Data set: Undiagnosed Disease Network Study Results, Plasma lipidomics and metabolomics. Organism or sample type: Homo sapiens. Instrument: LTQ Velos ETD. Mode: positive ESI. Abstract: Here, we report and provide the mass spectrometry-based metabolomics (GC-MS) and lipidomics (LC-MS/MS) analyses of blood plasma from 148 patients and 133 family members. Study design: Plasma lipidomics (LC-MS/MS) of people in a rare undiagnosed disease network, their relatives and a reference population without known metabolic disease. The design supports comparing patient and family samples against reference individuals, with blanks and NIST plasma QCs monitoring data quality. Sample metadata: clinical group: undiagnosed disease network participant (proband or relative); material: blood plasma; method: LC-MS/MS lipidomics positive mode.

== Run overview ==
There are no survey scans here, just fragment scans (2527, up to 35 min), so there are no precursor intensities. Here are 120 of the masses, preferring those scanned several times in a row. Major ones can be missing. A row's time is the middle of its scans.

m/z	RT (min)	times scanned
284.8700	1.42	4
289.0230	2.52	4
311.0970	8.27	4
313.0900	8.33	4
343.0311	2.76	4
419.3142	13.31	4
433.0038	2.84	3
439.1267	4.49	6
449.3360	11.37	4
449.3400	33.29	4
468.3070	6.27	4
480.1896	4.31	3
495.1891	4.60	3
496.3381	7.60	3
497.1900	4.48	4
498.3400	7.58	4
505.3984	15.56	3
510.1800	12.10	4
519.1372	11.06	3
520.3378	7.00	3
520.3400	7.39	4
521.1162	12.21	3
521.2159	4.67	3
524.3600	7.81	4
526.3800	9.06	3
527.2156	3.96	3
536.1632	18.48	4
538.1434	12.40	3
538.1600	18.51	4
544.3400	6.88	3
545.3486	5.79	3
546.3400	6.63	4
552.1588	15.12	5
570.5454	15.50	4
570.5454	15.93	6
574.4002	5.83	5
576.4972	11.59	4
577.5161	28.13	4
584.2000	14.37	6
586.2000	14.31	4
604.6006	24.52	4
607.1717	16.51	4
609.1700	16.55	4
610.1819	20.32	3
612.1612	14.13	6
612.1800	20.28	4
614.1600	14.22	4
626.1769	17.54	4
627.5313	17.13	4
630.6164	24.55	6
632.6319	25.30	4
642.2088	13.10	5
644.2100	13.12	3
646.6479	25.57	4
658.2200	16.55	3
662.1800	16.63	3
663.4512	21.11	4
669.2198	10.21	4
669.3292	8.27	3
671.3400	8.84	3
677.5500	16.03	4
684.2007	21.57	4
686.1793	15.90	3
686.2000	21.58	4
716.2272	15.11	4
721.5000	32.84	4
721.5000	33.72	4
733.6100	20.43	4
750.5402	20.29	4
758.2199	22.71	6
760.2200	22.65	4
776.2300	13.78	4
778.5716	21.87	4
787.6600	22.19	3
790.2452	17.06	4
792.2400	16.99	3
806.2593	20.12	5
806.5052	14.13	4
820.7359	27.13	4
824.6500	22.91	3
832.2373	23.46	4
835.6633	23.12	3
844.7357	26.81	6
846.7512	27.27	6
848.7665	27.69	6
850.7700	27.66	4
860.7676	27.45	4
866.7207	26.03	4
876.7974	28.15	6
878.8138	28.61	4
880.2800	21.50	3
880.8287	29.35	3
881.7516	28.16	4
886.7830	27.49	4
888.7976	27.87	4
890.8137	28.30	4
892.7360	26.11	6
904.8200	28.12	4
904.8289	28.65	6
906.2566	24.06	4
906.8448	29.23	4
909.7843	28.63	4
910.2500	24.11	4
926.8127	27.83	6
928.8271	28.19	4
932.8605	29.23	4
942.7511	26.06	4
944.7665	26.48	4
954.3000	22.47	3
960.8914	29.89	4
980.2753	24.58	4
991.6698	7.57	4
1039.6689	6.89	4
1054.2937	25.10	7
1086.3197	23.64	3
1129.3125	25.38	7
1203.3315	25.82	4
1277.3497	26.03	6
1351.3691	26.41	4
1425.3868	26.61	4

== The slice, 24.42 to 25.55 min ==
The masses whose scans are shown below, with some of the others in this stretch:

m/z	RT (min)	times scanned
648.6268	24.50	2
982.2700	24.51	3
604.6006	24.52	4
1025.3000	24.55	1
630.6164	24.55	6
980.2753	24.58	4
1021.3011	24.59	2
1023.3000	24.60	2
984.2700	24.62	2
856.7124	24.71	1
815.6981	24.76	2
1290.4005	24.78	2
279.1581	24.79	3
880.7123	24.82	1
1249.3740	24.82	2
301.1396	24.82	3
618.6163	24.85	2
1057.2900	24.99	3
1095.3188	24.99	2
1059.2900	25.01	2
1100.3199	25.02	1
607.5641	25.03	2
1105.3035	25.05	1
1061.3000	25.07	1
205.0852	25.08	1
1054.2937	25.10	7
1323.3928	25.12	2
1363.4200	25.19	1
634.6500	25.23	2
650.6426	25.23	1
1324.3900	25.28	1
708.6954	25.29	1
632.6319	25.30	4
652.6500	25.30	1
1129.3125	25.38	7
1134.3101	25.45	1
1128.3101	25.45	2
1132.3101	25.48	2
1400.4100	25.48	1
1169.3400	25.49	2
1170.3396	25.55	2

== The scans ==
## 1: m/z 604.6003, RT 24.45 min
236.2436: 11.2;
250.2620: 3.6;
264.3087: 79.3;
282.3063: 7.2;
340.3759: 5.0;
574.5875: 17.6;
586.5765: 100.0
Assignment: Composition C40H78NO2+; not identified further. This scan alone may not settle the call. Much of the strong signal is not assigned to this ion.

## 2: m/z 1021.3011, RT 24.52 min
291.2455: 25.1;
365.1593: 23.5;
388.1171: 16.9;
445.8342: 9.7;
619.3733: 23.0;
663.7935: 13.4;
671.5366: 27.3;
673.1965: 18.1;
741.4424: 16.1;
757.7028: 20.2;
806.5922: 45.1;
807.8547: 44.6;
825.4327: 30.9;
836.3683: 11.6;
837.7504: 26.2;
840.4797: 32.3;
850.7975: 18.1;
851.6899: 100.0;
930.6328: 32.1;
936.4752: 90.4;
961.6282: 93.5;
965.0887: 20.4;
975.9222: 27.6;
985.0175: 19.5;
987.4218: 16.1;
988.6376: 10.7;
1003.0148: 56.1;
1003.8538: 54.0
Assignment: Ion formula probably C47H54N2NaO22+. Another ion of the same compound would help confirm this.

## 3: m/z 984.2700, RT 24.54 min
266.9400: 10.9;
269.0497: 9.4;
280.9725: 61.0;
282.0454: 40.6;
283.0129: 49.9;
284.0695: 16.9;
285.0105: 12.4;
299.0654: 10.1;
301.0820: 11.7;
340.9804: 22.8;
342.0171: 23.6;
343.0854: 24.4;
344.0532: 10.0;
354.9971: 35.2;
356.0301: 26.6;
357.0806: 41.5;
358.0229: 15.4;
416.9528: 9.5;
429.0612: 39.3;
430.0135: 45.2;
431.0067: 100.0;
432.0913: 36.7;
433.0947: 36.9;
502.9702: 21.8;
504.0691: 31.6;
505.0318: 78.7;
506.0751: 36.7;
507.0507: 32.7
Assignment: Likely siloxane background ion. This scan alone may not settle the call. (p = 0.93)

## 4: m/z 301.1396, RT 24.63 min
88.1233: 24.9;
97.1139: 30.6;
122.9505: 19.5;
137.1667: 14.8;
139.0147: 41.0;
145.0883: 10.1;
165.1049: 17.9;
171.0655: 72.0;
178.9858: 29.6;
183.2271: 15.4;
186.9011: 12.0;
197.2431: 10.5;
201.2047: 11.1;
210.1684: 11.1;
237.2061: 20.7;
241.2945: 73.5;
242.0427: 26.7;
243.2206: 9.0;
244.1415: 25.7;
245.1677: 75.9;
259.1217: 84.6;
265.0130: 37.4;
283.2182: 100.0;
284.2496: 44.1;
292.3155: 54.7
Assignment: Ion formula probably C16H22NaO4+. This scan alone may not settle the call.

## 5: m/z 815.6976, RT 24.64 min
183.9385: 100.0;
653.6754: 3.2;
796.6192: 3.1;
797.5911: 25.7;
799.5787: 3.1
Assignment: Ion formula probably C47H96N2O6P+. This scan alone may not settle the call. Much of the strong signal is not assigned to this ion.

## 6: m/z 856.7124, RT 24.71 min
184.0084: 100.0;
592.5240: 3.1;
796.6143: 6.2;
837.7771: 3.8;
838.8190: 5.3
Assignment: Ion formula probably C50H99NO7P+. This scan alone may not settle the call.

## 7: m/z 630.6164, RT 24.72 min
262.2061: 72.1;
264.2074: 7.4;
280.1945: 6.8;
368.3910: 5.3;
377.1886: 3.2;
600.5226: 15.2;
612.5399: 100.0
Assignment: Composition C42H80NO2+; not identified further. This scan alone may not settle the call. Much of the strong signal is not assigned to this ion.

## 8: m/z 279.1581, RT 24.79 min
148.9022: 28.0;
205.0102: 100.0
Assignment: Ion formula probably C16H23O4+. Much of the strong signal is not assigned to this ion.

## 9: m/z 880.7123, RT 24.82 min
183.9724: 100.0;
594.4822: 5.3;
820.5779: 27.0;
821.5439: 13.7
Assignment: Ion formula probably C52H99NO7P+. This scan alone may not settle the call. Much of the strong signal is not assigned to this ion.

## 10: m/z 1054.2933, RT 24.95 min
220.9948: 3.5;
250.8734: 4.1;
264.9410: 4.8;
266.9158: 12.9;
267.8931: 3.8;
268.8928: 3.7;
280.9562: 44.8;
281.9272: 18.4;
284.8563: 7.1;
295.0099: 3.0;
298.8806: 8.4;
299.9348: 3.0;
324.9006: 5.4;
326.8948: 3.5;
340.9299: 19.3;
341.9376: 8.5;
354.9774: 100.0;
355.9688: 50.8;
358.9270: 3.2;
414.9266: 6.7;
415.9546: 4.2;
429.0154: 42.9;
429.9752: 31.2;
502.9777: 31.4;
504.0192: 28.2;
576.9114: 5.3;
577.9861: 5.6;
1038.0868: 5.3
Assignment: Likely siloxane background ion. This scan alone may not settle the call. (p = 0.93)

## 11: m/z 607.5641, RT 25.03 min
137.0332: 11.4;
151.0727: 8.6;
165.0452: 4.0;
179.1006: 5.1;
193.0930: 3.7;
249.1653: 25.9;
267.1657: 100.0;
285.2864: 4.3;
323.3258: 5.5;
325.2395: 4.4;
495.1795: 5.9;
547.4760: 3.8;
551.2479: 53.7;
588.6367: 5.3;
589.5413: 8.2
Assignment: Ion formula probably C39H75O4+. This scan alone may not settle the call.

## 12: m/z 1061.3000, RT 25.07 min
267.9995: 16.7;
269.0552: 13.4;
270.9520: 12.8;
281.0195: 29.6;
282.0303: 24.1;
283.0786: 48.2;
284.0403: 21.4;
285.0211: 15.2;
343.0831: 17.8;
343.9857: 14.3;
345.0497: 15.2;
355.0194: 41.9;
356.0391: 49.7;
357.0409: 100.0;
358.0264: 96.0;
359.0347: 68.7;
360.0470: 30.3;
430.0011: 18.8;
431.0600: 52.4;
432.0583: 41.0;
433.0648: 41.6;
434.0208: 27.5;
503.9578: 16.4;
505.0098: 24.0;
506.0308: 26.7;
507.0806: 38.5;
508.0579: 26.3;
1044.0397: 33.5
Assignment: Likely siloxane background ion. This scan alone may not settle the call. (p = 0.93)

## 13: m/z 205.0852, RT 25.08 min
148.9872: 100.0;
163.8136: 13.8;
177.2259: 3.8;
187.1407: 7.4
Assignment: Ion formula probably C12H13O3+. This scan alone may not settle the call. Much of the strong signal is not assigned to this ion.

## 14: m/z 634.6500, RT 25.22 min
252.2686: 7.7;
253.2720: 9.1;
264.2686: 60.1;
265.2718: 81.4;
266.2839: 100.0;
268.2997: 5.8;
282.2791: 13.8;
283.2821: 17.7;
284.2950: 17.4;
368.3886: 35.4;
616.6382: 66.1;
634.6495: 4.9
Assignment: Ion formula probably C42H84NO2+. (p = 0.59).
Possible structures for C42H83NO2 [M+H]+ (probability):
- N-[(E,2S,3R)-3-hydroxyoctadec-4-en-2-yl]tetracosanamide, CCCCCCCCCCCCCC=CC(O)C(C)NC(=O)CCCCCCCCCCCCCCCCCCCCCCC 0.12
- CCCCCCCCCCCCCC=CC(O)CCNC(=O)CCCCCCCCCCCCCCCCCCCCCCC (in silico) 0.05
- CCCCCCCCCCCCCC=CCC(CO)NC(=O)CCCCCCCCCCCCCCCCCCCCCCC (in silico) 0.03
- none of these 0.80
Peak formulas, by exact mass:
- 252.2686 = C17H34N+
- 264.2686 = C18H34N+
- 266.2839 = C18H36N+
- 268.2997 = C18H38N+
- 282.2791 = C18H36NO+
- 284.2950 = C18H38NO+
- 368.3886 = C24H50NO+
- 616.6382 = C42H82NO+ (loss of H2O)
- 634.6495 = C42H84NO2+ (precursor)

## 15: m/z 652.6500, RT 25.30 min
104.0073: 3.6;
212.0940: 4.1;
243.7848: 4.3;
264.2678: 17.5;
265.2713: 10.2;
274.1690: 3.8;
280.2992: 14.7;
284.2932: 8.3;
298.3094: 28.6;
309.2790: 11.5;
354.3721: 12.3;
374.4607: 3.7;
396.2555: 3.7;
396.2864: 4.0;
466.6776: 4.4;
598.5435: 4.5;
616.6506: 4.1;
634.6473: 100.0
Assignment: Ion formula probably C42H84NO3+. The selected precursor is its M+2 isotope peak.

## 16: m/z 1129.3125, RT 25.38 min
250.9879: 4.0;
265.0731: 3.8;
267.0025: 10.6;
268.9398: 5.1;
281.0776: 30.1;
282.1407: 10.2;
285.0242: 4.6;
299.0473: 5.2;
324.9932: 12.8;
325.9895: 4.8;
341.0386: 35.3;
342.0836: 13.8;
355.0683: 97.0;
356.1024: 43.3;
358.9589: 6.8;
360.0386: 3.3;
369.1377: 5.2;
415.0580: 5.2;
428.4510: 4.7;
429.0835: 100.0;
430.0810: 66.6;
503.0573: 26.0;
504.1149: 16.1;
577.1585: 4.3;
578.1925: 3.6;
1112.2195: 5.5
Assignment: Likely siloxane background ion. This scan alone may not settle the call. (p = 0.93)

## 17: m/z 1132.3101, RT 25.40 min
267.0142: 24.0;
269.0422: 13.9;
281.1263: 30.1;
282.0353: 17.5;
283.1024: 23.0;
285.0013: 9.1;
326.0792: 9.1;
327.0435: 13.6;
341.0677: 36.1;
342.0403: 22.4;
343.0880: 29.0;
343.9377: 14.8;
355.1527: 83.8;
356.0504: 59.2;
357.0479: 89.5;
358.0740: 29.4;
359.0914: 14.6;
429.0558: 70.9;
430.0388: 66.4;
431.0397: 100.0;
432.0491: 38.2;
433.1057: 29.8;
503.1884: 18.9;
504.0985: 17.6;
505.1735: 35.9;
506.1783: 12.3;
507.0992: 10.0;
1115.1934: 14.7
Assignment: Likely siloxane background ion. This scan alone may not settle the call. (p = 0.93)

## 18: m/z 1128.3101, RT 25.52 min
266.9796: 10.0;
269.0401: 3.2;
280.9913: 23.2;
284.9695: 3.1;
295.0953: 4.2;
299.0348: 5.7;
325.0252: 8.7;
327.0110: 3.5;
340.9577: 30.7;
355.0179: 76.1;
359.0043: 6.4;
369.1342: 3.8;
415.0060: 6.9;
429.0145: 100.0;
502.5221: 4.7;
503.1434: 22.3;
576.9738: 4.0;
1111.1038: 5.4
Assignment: Likely siloxane background ion. This scan alone may not settle the call. (p = 0.93)

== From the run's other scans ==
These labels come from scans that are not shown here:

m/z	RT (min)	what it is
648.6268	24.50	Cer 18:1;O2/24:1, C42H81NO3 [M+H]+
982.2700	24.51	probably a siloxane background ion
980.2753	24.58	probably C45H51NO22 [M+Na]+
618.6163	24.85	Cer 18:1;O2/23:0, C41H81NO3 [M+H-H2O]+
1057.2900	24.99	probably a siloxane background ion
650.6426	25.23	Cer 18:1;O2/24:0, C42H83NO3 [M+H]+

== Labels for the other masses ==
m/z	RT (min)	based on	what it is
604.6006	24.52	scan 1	probably C40H78NO2+ (the spectrum may be mixed)
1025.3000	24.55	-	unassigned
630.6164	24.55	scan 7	probably C42H80NO2+ (the spectrum may be mixed)
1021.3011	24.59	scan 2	tentatively C47H54N2NaO22+
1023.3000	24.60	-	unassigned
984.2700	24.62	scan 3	probably a siloxane background ion
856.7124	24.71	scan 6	tentatively C50H99NO7P+
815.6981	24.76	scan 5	tentatively C47H96N2O6P+ (the spectrum may be mixed)
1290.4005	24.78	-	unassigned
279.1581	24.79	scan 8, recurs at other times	tentatively C16H23O4+ (the spectrum may be mixed) (perhaps background, or a peak's tail)
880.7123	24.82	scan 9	tentatively C52H99NO7P+ (the spectrum may be mixed)
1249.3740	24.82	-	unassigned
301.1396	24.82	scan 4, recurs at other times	tentatively C16H22NaO4+ (perhaps background, or a peak's tail)
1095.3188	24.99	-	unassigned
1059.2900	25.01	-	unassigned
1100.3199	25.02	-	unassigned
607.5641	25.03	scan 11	tentatively C39H75O4+
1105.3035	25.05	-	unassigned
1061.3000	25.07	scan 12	probably a siloxane background ion
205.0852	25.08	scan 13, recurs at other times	tentatively C12H13O3+ (the spectrum may be mixed) (perhaps background, or a peak's tail)
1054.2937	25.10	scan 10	probably a siloxane background ion
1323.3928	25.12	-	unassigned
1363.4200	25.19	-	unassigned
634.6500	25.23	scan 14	tentatively C42H84NO2+
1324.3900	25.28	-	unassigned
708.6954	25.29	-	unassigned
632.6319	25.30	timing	probably [M+H-H2O]+ of the molecule that gives 650.6426 (Cer 18:1;O2/24:0)
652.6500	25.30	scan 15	perhaps an isotope peak of C42H84NO3+
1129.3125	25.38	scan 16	probably a siloxane background ion
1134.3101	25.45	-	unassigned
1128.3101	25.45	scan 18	probably a siloxane background ion
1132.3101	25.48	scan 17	probably a siloxane background ion
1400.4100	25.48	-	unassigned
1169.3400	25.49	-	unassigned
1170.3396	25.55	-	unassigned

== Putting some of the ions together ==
- At 25.23 min, 2 masses probably come from one molecule, Cer 18:1;O2/24:0 (C42H83NO3): 650.6426 [M+H]+ and 632.6319 [M+H-H2O]+.